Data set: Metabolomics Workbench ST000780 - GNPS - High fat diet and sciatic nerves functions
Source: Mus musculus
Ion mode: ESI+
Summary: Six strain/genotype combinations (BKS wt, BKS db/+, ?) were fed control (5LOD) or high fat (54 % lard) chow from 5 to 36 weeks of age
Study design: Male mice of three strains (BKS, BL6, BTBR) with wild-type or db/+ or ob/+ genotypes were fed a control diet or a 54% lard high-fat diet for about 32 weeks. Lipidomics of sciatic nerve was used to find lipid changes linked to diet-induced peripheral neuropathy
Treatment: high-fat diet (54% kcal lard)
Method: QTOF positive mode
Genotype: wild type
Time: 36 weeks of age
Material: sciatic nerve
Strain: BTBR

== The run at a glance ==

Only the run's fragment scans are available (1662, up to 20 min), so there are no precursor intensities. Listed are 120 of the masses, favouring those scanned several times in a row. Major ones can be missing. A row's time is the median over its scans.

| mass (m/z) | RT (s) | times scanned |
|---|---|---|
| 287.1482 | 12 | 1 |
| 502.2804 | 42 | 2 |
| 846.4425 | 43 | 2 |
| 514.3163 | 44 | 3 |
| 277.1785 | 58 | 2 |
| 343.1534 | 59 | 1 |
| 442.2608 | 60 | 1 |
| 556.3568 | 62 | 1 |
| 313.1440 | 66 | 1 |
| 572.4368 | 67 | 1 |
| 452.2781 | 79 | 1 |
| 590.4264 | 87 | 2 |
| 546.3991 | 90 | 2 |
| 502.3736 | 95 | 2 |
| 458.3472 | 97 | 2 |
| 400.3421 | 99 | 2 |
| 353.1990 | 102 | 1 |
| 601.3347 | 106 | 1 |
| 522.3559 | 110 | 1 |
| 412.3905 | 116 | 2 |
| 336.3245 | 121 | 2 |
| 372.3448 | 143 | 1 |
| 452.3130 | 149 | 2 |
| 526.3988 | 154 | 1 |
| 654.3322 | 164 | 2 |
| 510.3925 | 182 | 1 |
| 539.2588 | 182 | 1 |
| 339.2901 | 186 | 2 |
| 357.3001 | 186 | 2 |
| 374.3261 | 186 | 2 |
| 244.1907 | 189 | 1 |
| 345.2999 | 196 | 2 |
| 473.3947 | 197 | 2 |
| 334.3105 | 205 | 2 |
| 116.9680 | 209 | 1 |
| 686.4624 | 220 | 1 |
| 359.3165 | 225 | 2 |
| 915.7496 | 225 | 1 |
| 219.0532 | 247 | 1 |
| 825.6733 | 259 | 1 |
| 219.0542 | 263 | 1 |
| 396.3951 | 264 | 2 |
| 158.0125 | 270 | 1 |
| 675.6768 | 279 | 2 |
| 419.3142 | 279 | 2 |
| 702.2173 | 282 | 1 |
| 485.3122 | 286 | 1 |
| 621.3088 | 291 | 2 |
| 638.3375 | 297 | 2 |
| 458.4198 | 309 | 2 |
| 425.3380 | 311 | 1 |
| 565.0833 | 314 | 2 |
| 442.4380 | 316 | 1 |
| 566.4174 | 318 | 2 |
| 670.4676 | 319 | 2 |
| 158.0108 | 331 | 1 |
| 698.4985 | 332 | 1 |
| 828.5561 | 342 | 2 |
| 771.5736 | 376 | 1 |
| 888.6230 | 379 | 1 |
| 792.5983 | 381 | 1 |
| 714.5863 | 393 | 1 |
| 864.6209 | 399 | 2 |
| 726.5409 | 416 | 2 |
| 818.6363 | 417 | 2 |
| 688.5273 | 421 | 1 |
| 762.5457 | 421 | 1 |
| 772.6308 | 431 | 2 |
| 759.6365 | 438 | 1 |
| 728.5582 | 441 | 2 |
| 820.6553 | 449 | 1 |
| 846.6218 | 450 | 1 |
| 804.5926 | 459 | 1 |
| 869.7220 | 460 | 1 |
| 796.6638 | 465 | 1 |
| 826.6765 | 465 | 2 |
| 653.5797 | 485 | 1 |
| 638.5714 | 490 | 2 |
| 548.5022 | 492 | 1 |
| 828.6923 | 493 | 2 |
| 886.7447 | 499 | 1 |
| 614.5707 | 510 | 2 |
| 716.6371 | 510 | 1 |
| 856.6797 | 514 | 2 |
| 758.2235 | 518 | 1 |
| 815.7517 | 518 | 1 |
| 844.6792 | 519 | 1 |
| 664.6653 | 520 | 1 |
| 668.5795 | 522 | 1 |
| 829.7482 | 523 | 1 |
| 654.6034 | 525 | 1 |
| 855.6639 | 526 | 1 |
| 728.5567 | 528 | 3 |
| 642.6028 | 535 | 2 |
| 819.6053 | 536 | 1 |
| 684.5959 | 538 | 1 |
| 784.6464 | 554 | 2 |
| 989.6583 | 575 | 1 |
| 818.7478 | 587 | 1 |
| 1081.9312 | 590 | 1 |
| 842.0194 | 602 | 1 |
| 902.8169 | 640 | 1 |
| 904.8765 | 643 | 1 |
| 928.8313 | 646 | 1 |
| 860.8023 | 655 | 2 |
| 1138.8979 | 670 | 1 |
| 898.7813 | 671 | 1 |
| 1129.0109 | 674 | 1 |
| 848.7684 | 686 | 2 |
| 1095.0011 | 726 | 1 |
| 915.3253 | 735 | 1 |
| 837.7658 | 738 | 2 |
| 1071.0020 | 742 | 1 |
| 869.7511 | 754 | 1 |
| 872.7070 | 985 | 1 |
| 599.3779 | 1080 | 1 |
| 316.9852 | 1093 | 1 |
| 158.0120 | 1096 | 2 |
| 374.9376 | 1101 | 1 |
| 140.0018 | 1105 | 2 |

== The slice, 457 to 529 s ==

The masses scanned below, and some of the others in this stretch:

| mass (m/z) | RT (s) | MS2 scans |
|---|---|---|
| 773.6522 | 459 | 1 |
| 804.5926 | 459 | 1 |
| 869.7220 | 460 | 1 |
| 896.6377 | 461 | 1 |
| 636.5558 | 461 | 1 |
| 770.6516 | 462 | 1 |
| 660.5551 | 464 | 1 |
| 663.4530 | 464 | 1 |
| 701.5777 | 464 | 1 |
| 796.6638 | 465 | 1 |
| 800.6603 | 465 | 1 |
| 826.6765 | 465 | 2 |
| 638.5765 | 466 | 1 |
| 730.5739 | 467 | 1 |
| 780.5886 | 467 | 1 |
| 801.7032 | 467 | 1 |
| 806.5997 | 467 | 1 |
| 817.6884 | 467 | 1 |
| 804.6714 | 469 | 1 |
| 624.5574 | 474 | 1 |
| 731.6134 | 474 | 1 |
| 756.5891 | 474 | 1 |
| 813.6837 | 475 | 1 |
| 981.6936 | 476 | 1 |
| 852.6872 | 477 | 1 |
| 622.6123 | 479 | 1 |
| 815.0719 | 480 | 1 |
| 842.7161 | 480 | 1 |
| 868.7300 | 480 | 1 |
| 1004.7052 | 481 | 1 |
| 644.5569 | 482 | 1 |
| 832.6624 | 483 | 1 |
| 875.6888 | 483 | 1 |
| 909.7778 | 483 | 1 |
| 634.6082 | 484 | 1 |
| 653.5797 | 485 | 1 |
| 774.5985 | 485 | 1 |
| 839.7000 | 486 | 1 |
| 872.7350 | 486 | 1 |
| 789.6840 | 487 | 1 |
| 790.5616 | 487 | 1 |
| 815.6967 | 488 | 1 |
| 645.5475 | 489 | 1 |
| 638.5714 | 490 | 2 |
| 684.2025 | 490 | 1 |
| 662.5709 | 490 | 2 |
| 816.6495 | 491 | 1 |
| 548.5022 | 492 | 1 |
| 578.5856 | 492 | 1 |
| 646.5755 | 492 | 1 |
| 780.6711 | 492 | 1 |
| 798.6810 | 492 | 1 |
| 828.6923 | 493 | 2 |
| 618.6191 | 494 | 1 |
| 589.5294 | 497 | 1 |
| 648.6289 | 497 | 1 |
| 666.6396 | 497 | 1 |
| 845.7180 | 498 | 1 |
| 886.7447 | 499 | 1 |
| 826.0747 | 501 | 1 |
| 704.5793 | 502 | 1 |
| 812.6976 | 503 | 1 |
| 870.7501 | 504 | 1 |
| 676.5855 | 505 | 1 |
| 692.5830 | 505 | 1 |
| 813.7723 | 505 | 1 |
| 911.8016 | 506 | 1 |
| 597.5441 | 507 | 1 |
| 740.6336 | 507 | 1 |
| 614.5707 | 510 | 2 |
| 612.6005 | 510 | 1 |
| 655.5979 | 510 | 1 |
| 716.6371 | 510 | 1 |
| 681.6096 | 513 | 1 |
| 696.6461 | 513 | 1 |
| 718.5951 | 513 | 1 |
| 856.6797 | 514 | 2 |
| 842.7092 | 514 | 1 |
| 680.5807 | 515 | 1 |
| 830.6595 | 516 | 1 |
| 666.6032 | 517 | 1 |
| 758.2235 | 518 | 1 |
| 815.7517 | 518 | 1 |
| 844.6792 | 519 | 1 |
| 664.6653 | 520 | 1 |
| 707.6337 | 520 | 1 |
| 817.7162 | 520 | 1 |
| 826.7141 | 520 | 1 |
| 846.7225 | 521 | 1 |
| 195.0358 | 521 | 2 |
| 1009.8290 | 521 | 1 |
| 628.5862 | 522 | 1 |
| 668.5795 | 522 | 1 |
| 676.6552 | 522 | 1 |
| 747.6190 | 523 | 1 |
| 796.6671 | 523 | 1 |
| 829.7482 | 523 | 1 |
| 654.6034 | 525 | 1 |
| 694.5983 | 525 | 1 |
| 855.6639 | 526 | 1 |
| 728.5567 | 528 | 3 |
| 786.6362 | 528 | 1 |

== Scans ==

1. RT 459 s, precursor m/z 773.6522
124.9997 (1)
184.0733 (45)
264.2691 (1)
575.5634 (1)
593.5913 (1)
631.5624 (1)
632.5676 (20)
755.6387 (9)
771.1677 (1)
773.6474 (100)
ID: Level 3: SM 39:1;O2 | C44H89N2O6P | [M+H]+.
Peak formulas, by exact mass:
  184.0733 C5H15NO4P+
  755.6387 C44H88N2O5P+ loss of H2O
  773.6474 precursor

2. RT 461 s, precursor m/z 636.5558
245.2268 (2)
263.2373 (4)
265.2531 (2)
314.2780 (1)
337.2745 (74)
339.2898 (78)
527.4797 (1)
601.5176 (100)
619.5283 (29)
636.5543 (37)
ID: diacylglycerol; DG 18:1_18:2; C39H70O5; [M+NH4]+.
Peak formulas, by exact mass:
  263.2373 C18H31O+
  337.2745 C21H37O3+
  339.2898 C21H39O3+
  601.5176 C39H69O4+ loss of H2O + NH3
  619.5283 C39H71O5+ loss of NH3
  636.5543 precursor

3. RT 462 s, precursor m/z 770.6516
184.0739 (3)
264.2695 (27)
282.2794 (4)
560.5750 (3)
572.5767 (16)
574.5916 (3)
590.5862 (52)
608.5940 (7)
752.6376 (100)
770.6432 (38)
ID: The ion is C45H88NO8+. Class: Sphingolipids.
Peak formulas, by exact mass:
  264.2695 C18H34N+
  572.5767 C39H74NO+
  590.5862 C39H76NO2+
  608.5940 C39H78NO3+
  752.6376 C45H86NO7+ loss of H2O
  770.6432 precursor

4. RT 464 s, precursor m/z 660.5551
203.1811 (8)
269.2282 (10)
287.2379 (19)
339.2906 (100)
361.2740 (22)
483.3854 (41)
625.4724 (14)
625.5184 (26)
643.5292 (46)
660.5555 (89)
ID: Level 3: DG 18:1_20:4 | C41H70O5 | [M+NH4]+.
Peak formulas, by exact mass:
  203.1811 C15H23+
  269.2282 C20H29+
  287.2379 C20H31O+
  339.2906 C21H39O3+
  361.2740 C23H37O3+
  625.5184 C41H69O4+ loss of H2O + NH3
  643.5292 C41H71O5+ loss of NH3
  660.5555 precursor

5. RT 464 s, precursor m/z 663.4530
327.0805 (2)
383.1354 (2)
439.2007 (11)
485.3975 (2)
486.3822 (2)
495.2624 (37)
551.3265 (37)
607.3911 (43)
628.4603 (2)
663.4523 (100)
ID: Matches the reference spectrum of Tris(2,4-di-tert-butylphenyl)phosphate. Formula C42H63O4P, ion [M+H]+, structure CC(C)(C)c1ccc(OP(=O)(Oc2ccc(C(C)(C)C)cc2C(C)(C)C)Oc2ccc(C(C)(C)C)cc2C(C)(C)C)c(C(C)(C)C)c1. Compound class: Organic acids and derivatives > Organic phosphoric acids and derivatives.
Peak formulas, by exact mass:
  439.2007 C26H32O4P+
  551.3265 C34H48O4P+
  607.3911 C38H56O4P+ loss of C4H8
  663.4523 precursor

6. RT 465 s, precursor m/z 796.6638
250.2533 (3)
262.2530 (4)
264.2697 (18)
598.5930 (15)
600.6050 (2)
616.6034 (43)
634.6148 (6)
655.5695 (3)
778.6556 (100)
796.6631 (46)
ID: Ion C47H90NO8+, likely [M+H]+ of C47H89NO8; structure open. Class: Sphingolipids.
Peak formulas, by exact mass:
  264.2697 C18H34N+
  598.5930 C41H76NO+
  616.6034 C41H78NO2+
  634.6148 C41H80NO3+
  778.6556 C47H88NO7+ loss of H2O
  796.6631 precursor

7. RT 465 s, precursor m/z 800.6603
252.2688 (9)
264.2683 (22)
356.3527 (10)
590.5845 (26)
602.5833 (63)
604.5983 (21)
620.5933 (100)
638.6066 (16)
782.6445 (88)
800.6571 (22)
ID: Ion C46H90NO9+, likely [M+H]+ of C46H89NO9; structure open. Class: Fatty Acyls.
Peak formulas, by exact mass:
  252.2688 C17H34N+
  264.2683 C18H34N+
  356.3527 C22H46NO2+
  590.5845 C39H76NO2+
  602.5833 C40H76NO2+
  604.5983 C44H76+•
  620.5933 C44H76O+•
  638.6066 C40H80NO4+
  800.6571 precursor

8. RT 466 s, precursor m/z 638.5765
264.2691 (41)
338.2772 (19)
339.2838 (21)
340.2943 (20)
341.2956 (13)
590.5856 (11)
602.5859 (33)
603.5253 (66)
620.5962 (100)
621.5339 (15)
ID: Tentative composition C39H76NO5+.

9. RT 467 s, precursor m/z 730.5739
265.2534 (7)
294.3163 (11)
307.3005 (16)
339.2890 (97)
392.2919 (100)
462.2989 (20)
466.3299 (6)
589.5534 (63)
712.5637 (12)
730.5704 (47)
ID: Ion C41H81NO7P+, likely [M+H]+ of C41H80NO7P; structure open. Class: Glycerophospholipids.
Peak formulas, by exact mass:
  265.2534 C18H33O+
  294.3163 C20H40N+
  307.3005 C21H39O+
  339.2890 C21H39O3+
  392.2919 C20H43NO4P+
  462.2989 C23H45NO6P+
  466.3299 C23H49NO6P+
  589.5534 C39H73O3+
  712.5637 C41H79NO6P+ loss of H2O
  730.5704 precursor

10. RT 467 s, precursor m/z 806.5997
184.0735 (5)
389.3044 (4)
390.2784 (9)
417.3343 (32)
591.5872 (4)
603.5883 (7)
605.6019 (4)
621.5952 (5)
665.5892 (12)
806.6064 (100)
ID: The ion is C47H85NO7P+. Class: Glycerophospholipids.
Peak formulas, by exact mass:
  184.0735 C5H15NO4P+
  389.3044 C25H41O3+
  417.3343 C27H45O3+
  591.5872 C43H75+
  605.6019 C44H77+
  621.5952 C44H77O+
  665.5892 C45H77O3+
  806.6064 precursor

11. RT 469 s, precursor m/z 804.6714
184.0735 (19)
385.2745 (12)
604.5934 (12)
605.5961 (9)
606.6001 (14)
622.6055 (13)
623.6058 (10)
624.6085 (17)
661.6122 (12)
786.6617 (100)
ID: Mass differences fit H2O to 786.6617, C6H12O6 to 624.6085.

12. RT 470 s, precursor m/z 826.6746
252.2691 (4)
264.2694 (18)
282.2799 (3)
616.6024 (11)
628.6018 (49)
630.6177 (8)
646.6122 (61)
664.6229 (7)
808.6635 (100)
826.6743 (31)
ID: Ion C48H92NO9+, likely [M+H]+ of C48H91NO9; structure open.
Peak formulas, by exact mass:
  264.2694 C18H34N+
  616.6024 C41H78NO2+
  628.6018 C42H78NO2+
  630.6177 C42H80NO2+
  646.6122 C42H80NO3+
  664.6229 C42H82NO4+
  808.6635 C48H90NO8+ loss of H2O
  826.6743 precursor

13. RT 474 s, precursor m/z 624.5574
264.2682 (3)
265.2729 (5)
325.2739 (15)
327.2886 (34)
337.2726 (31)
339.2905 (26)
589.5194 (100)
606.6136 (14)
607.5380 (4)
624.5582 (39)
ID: Level 3: DG 35:2 | C38H70O5 | [M+NH4]+.
Peak formulas, by exact mass:
  325.2739 C20H37O3+
  327.2886 C20H39O3+
  337.2726 C21H37O3+
  339.2905 C21H39O3+
  589.5194 C38H69O4+ loss of H2O + NH3
  624.5582 precursor

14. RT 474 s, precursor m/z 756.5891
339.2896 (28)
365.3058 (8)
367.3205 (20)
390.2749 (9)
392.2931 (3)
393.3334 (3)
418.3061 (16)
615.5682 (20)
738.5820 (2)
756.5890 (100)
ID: Ion C43H83NO7P+, likely [M+H]+ of C43H82NO7P; structure open. Class: Glycerophospholipids.
Peak formulas, by exact mass:
  339.2896 C21H39O3+
  365.3058 C23H41O3+
  367.3205 C23H43O3+
  390.2749 C20H41NO4P+
  418.3061 C22H45NO4P+
  615.5682 C41H75O3+
  738.5820 C43H81NO6P+ loss of H2O
  756.5890 precursor

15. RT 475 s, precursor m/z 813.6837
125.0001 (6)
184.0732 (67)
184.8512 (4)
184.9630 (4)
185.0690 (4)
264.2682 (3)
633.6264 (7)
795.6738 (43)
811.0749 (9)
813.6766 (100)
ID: Level 3: SM 42:2;O2 | C47H93N2O6P | [M+H]+.
Peak formulas, by exact mass:
  125.0001 C2H6O4P+
  184.0732 C5H15NO4P+
  185.0690 C4H14N2O4P+
  264.2682 C18H34N+
  633.6264 C41H81N2O2+
  795.6738 C47H92N2O5P+ loss of H2O
  813.6766 precursor

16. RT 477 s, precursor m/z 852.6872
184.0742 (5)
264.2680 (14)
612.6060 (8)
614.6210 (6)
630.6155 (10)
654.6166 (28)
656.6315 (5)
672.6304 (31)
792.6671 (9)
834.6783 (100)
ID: Ion C50H94NO9+, likely [M+H]+ of C50H93NO9; structure open. Class: Sphingolipids.
Peak formulas, by exact mass:
  264.2680 C18H34N+
  612.6060 C42H78NO+
  614.6210 C42H80NO+
  630.6155 C42H80NO2+
  654.6166 C44H80NO2+
  672.6304 C44H82NO3+
  792.6671 C48H90NO7+ loss of C2H4O2
  834.6783 C50H92NO8+ loss of H2O

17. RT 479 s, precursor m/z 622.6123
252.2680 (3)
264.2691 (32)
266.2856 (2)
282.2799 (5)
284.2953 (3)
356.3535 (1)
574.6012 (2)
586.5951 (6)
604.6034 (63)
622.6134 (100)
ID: ceramide; Cer 18:1;O2/22:0; C40H79NO3; [M+H]+.
Peak formulas, by exact mass:
  252.2680 C17H34N+
  264.2691 C18H34N+
  282.2799 C18H36NO+
  284.2953 C18H38NO+
  586.5951 C40H76NO+ loss of 2 H2O
  604.6034 C40H78NO2+ loss of H2O
  622.6134 precursor

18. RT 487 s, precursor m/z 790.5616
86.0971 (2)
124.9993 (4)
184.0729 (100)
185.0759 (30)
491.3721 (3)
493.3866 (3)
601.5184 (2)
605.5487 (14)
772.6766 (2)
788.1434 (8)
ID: Ion C42H81NO10P+, likely [M+H]+ of C42H80NO10P; structure open. Class: Glycerophospholipids.
Peak formulas, by exact mass:
  124.9993 C2H6O4P+
  184.0729 C5H15NO4P+
  605.5487 C39H73O4+

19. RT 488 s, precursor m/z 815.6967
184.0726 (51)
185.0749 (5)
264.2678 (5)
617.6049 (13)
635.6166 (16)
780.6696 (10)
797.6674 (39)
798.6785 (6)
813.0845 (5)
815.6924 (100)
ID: Fragments are those of a sphingomyelin. Mass fits SM 42:1;O2, C47H95N2O6P, as [M+H]+.
Peak formulas, by exact mass:
  184.0726 C5H15NO4P+
  264.2678 C18H34N+
  617.6049 C45H77+
  635.6166 C45H79O+
  798.6785 C47H93NO6P+ loss of NH3
  815.6924 precursor

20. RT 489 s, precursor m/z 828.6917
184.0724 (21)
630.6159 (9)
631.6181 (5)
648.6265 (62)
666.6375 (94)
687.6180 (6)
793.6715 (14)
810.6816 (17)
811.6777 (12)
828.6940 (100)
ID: Ion C48H94NO9+, likely [M+H]+ of C48H93NO9; structure open. Class: Sphingolipids.
Peak formulas, by exact mass:
  630.6159 C42H80NO2+
  631.6181 C46H79+
  648.6265 C42H82NO3+
  666.6375 C42H84NO4+
  687.6180 C41H83O7+
  810.6816 C48H92NO8+ loss of H2O
  828.6940 precursor

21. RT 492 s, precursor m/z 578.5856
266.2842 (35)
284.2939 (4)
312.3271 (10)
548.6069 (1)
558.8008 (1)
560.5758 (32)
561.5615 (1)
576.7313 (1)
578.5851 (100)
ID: The ion is C38H76NO2+.
Peak formulas, by exact mass:
  266.2842 C18H36N+
  284.2939 C18H38NO+
  312.3271 C20H42NO+
  560.5758 C38H74NO+ loss of H2O
  578.5851 precursor

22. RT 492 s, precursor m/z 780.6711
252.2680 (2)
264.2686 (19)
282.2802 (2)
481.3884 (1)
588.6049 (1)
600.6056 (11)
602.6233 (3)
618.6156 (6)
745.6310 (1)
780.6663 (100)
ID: The ion is C47H90NO7+.
Peak formulas, by exact mass:
  252.2680 C17H34N+
  264.2686 C18H34N+
  282.2802 C18H36NO+
  481.3884 C29H53O5+
  588.6049 C40H78NO+
  600.6056 C41H78NO+
  602.6233 C41H80NO+
  618.6156 C41H80NO2+
  745.6310 C47H85O6+ loss of H2O + NH3
  780.6663 precursor

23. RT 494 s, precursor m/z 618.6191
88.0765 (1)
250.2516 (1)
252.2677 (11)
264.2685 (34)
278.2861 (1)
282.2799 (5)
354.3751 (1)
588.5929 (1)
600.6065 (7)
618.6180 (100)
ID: The ion is C41H80NO2+. Class: Sphingolipids.
Peak formulas, by exact mass:
  252.2677 C17H34N+
  264.2685 C18H34N+
  282.2799 C18H36NO+
  600.6065 C41H78NO+ loss of H2O
  618.6180 precursor

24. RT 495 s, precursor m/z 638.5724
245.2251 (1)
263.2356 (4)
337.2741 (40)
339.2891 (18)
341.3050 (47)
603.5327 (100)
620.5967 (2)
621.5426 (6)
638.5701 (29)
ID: Lipid: DG 36:2 (C39H72O5, [M+NH4]+).
Peak formulas, by exact mass:
  263.2356 C18H31O+
  337.2741 C21H37O3+
  339.2891 C21H39O3+
  341.3050 C21H41O3+
  603.5327 C39H71O4+ loss of H2O + NH3
  621.5426 C39H73O5+ loss of NH3
  638.5701 precursor

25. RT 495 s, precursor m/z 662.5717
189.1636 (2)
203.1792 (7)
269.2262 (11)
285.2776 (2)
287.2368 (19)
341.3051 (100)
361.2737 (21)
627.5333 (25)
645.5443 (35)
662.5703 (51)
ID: Lipid: DG 18:0_20:4 (C41H72O5, [M+NH4]+).
Peak formulas, by exact mass:
  203.1792 C15H23+
  269.2262 C20H29+
  287.2368 C20H31O+
  341.3051 C21H41O3+
  361.2737 C23H37O3+
  627.5333 C41H71O4+ loss of H2O + NH3
  645.5443 C41H73O5+ loss of NH3
  662.5703 precursor

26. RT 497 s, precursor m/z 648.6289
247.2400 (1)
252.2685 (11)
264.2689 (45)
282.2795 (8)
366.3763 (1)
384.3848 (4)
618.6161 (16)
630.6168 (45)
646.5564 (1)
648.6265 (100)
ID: Fragments are those of a ceramide. Mass fits Cer 18:1;O2/24:1, C42H81NO3, as [M+H]+.
Peak formulas, by exact mass:
  252.2685 C17H34N+
  264.2689 C18H34N+
  282.2795 C18H36NO+
  384.3848 C24H50NO2+
  618.6161 C41H80NO2+ loss of CH2O
  630.6168 C42H80NO2+ loss of H2O
  648.6265 precursor

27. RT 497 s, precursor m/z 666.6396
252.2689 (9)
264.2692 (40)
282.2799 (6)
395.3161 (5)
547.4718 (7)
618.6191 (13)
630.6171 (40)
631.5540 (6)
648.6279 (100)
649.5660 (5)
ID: The ion is C42H84NO4+.
Peak formulas, by exact mass:
  252.2689 C17H34N+
  264.2692 C18H34N+
  282.2799 C18H36NO+
  618.6191 C41H80NO2+ loss of CH4O2
  630.6171 C42H80NO2+ loss of 2 H2O
  648.6279 C42H82NO3+ loss of H2O

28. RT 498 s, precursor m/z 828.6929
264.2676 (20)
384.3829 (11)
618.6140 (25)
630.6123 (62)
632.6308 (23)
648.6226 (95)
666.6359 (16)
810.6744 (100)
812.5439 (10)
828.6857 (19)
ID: The ion is C48H94NO9+.
Peak formulas, by exact mass:
  264.2676 C18H34N+
  384.3829 C24H50NO2+
  618.6140 C45H78+•
  630.6123 C46H78+•
  632.6308 C42H82NO2+
  648.6226 C46H80O+•
  666.6359 C42H84NO4+
  828.6857 precursor

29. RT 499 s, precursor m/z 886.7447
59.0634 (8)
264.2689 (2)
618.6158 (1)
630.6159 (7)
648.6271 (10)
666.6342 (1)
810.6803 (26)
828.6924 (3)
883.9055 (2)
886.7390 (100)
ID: The ion is C50H100N3O9+. This ion alone may not settle the call.
Peak formulas, by exact mass:
  264.2689 C18H34N+
  618.6158 C41H80NO2+
  648.6271 C42H82NO3+
  810.6803 C48H92NO8+ loss of C2H8N2O
  828.6924 C48H94NO9+ loss of C2H6N2
  886.7390 precursor

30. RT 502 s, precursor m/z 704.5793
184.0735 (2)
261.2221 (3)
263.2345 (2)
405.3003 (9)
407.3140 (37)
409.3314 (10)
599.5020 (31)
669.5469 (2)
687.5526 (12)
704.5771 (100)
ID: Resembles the [M+NH4]+ spectrum of DG 36:4 (m/z 634.5405); the precursor differs by +C4H6O. Ion C43H78NO6+, neutral C43H74O6. The formula is firmer than the structure.
Peak formulas, by exact mass:
  261.2221 C18H29O+
  405.3003 C25H41O4+
  407.3140 C25H43O4+
  409.3314 C25H45O4+
  599.5020 C39H67O4+
  669.5469 C43H73O5+ loss of H2O + NH3
  687.5526 C43H75O6+ loss of NH3
  704.5771 precursor

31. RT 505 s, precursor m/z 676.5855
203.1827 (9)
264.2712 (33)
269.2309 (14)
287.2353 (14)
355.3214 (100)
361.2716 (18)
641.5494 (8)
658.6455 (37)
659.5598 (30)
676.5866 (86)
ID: Lipid: DG 19:0_20:4 (C42H74O5, [M+NH4]+).
Peak formulas, by exact mass:
  287.2353 C20H31O+
  355.3214 C22H43O3+
  361.2716 C23H37O3+
  641.5494 C42H73O4+ loss of H2O + NH3
  659.5598 C42H75O5+ loss of NH3
  676.5866 precursor

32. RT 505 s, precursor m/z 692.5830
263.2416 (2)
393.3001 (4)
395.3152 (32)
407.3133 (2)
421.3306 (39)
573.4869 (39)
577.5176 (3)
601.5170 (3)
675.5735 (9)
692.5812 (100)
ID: Tentative composition C42H78NO6+.
Peak formulas, by exact mass:
  393.3001 C24H41O4+
  395.3152 C24H43O4+
  407.3133 C25H43O4+
  421.3306 C26H45O4+
  573.4869 C37H65O4+
  577.5176 C37H69O4+
  601.5170 C39H69O4+ loss of C3H9NO2
  692.5812 precursor

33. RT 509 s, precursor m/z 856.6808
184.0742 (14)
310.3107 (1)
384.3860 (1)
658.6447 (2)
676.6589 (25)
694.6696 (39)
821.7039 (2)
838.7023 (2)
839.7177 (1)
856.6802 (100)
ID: Ion C49H95NO8P+, likely [M+H]+ of C49H94NO8P; structure open.
Peak formulas, by exact mass:
  184.0742 C5H15NO4P+
  676.6589 C44H86NO3+
  694.6696 C44H88NO4+
  856.6802 precursor

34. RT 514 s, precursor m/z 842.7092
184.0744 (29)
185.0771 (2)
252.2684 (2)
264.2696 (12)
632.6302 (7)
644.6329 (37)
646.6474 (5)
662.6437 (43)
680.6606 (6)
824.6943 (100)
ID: Ion C49H96NO9+, likely [M+H]+ of C49H95NO9; structure open. Class: Sphingolipids.
Peak formulas, by exact mass:
  264.2696 C18H34N+
  632.6302 C42H82NO2+
  644.6329 C43H82NO2+
  646.6474 C43H84NO2+
  662.6437 C43H84NO3+
  680.6606 C43H86NO4+
  824.6943 C49H94NO8+ loss of H2O

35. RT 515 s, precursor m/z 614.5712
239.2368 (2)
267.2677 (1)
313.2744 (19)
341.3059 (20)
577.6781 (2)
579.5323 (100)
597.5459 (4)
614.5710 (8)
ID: Lipid: DG 16:0_18:0 (C37H72O5, [M+NH4]+).
Peak formulas, by exact mass:
  313.2744 C19H37O3+
  341.3059 C21H41O3+
  579.5323 C37H71O4+ loss of H2O + NH3
  614.5710 precursor

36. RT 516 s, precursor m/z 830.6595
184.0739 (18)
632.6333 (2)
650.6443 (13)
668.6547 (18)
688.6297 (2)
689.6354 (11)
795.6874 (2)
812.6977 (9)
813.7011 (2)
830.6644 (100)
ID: The ion is C47H93NO8P+. Class: Glycerophospholipids.
Peak formulas, by exact mass:
  184.0739 C5H15NO4P+
  632.6333 C42H82NO2+
  650.6443 C42H84NO3+
  668.6547 C42H86NO4+
  830.6644 precursor

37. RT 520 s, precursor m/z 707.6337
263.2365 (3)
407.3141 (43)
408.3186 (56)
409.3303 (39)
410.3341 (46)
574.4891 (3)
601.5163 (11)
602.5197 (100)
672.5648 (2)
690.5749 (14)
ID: Tentative composition C43H83N2O5+. This ion alone may not settle the call.

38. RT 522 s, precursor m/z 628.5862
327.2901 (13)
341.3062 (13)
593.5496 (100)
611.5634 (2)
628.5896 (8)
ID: Ion C38H78NO5+, likely [M+NH4]+ of C38H74O5; structure open. Class: Glycerolipids.
Peak formulas, by exact mass:
  327.2901 C20H39O3+
  341.3062 C21H41O3+
  593.5496 C38H73O4+ loss of H2O + NH3
  628.5896 precursor

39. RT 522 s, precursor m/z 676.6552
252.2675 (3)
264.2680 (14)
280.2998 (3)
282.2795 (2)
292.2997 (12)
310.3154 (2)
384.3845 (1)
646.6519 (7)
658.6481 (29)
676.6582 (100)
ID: The ion is C44H86NO3+. Class: Sphingolipids.
Peak formulas, by exact mass:
  252.2675 C17H34N+
  264.2680 C18H34N+
  280.2998 C19H38N+
  282.2795 C18H36NO+
  292.2997 C20H38N+
  646.6519 C43H84NO2+ loss of CH2O
  658.6481 C44H84NO2+ loss of H2O
  676.6582 precursor

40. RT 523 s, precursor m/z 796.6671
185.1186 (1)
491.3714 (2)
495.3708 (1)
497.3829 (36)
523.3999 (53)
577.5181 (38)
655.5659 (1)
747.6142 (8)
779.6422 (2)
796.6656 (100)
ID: Ion C47H90NO8+, likely [M+NH4]+ of C47H86O8; structure open.
Peak formulas, by exact mass:
  497.3829 C29H53O6+
  523.3999 C31H55O6+
  577.5181 C37H69O4+
  747.6142 C46H83O7+
  779.6422 C47H87O8+ loss of NH3
  796.6656 precursor
Candidates for C47H86O8 [M+NH4]+, with the chance of each:
  CCCCCCCCC=CCCCCCCCC(=O)OCC(COC(=O)CCCCCCCCCCCCCCC)OC(=O)CCCCCCCC(=O)OC (in silico) 0.10
  CCCCCCCCC=CCCCCCCCC(=O)OC(COC(=O)CCCCCCCCCCCCCCC)COC(=O)CCCCCCCC(=O)OC (in silico) 0.08
  other 0.82

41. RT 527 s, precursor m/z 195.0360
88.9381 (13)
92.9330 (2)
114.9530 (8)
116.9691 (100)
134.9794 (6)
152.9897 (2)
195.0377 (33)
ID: Likely inorganic or metal-containing ion.

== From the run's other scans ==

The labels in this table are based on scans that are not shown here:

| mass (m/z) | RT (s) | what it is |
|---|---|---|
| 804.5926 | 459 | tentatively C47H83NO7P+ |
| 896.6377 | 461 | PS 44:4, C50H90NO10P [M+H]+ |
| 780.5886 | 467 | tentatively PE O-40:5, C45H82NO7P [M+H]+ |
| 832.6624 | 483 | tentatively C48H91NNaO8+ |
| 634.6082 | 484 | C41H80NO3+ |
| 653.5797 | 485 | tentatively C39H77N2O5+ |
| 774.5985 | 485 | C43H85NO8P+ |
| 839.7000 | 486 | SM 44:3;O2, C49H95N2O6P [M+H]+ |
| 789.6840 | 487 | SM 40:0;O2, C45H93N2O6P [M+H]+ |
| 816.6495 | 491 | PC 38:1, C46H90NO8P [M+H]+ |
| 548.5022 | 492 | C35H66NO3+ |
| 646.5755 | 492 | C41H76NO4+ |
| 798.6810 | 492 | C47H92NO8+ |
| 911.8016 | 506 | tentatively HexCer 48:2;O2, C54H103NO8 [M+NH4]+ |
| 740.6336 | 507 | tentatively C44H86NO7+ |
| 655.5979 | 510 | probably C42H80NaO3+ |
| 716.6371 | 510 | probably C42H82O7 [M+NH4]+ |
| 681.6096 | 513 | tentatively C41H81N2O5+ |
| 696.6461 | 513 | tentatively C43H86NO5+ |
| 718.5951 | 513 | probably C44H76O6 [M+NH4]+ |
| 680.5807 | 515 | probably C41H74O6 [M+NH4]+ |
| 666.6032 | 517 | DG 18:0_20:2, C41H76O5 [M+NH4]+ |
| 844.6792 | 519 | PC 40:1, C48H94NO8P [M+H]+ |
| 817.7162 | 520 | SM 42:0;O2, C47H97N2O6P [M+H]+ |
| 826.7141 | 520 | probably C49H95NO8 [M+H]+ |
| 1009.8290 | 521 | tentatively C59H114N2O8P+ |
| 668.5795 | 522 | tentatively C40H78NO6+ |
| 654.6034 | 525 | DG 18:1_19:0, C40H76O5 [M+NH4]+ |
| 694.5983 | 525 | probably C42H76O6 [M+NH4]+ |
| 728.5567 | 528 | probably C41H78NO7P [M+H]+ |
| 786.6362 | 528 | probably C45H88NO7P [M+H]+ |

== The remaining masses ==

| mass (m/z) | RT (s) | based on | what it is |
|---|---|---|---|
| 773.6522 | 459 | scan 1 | SM 39:1;O2, C44H89N2O6P [M+H]+ |
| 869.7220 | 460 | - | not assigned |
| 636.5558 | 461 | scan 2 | DG 18:1_18:2, C39H70O5 [M+NH4]+ |
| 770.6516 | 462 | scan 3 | C45H88NO8+ |
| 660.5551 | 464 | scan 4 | DG 18:1_20:4, C41H70O5 [M+NH4]+ |
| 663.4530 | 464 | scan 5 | putatively Tris(2,4-di-tert-butylphenyl)phosphate, C42H63O4P [M+H]+, usually a lab contaminant |
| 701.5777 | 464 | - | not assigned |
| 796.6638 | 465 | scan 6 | probably C47H89NO8 [M+H]+ |
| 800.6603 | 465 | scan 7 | probably C46H89NO9 [M+H]+ |
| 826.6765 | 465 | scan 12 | probably C48H91NO9 [M+H]+ |
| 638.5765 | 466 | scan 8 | tentatively C39H76NO5+ |
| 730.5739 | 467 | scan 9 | probably C41H80NO7P [M+H]+ |
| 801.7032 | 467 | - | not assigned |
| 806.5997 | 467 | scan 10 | C47H85NO7P+ |
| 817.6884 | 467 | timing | probably [M+NH4]+ of the molecule that gives 800.6603 (C46H89NO9) |
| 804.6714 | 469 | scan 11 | not assigned |
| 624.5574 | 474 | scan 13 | DG 35:2, C38H70O5 [M+NH4]+ |
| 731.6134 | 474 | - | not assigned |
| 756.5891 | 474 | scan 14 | probably C43H82NO7P [M+H]+ |
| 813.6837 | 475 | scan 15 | SM 42:2;O2, C47H93N2O6P [M+H]+ |
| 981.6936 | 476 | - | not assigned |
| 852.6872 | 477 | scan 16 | probably C50H93NO9 [M+H]+ |
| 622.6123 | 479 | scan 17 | Cer 18:1;O2/22:0, C40H79NO3 [M+H]+ |
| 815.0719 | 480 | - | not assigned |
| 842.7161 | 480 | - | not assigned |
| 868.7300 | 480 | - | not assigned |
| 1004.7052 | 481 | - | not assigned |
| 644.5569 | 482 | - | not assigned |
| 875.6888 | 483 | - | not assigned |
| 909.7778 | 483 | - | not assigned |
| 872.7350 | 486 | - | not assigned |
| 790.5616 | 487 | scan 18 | probably C42H80NO10P [M+H]+ |
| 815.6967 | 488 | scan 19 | SM 42:1;O2, C47H95N2O6P [M+H]+ |
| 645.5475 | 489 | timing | probably [M+H]+ of the molecule that gives 662.5709 (DG 18:0_20:4) |
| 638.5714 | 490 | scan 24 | DG 36:2, C39H72O5 [M+NH4]+ |
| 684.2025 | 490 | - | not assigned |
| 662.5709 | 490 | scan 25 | DG 18:0_20:4, C41H72O5 [M+NH4]+ |
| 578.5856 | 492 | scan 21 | C38H76NO2+ |
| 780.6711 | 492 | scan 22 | C47H90NO7+ |
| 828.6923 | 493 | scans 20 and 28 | probably C48H93NO9 [M+H]+ |
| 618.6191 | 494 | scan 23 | C41H80NO2+ |
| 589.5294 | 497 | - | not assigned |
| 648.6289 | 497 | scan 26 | Cer 18:1;O2/24:1, C42H81NO3 [M+H]+ |
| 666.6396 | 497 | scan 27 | C42H84NO4+ |
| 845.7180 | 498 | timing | probably [M+NH4]+ of the molecule that gives 828.6923 (C48H93NO9) |
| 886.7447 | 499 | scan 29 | probably C50H100N3O9+ |
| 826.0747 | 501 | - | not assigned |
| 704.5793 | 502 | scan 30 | probably C43H74O6 [M+NH4]+ |
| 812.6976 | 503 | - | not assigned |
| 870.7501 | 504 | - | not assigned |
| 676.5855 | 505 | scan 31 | DG 19:0_20:4, C42H74O5 [M+NH4]+ |
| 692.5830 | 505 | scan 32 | tentatively C42H78NO6+ |
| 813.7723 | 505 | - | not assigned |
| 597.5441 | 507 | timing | probably [M+H]+ of the molecule that gives 614.5707 (DG 16:0_18:0) |
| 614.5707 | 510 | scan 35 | DG 16:0_18:0, C37H72O5 [M+NH4]+ |
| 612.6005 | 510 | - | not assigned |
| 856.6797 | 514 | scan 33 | probably C49H94NO8P [M+H]+ |
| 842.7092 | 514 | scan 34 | probably C49H95NO9 [M+H]+ |
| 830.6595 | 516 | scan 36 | C47H93NO8P+ |
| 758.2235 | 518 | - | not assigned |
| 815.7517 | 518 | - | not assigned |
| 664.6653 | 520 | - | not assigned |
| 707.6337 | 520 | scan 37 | tentatively C43H83N2O5+ |
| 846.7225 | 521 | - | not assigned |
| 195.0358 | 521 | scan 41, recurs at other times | probably an inorganic or metal-containing ion (perhaps background, or a peak's tail) |
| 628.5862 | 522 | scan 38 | probably C38H74O5 [M+NH4]+ |
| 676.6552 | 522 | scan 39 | C44H86NO3+ |
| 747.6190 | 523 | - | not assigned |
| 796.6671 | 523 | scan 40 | probably C47H86O8 [M+NH4]+ |
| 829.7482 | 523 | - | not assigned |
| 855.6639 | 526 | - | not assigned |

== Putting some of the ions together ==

- At 465 s, 2 masses probably come from one molecule, C46H89NO9: 800.6603 [M+H]+ and 817.6884 [M+NH4]+.
- At 490 s, 2 masses probably come from one molecule, DG 18:0_20:4 (C41H72O5): 662.5709 [M+NH4]+ and 645.5475 [M+H]+.
- At 493 s, 2 masses probably come from one molecule, C48H93NO9: 828.6923 [M+H]+ and 845.7180 [M+NH4]+.
- At 510 s, 2 masses probably come from one molecule, DG 16:0_18:0 (C37H72O5): 614.5707 [M+NH4]+ and 597.5441 [M+H]+.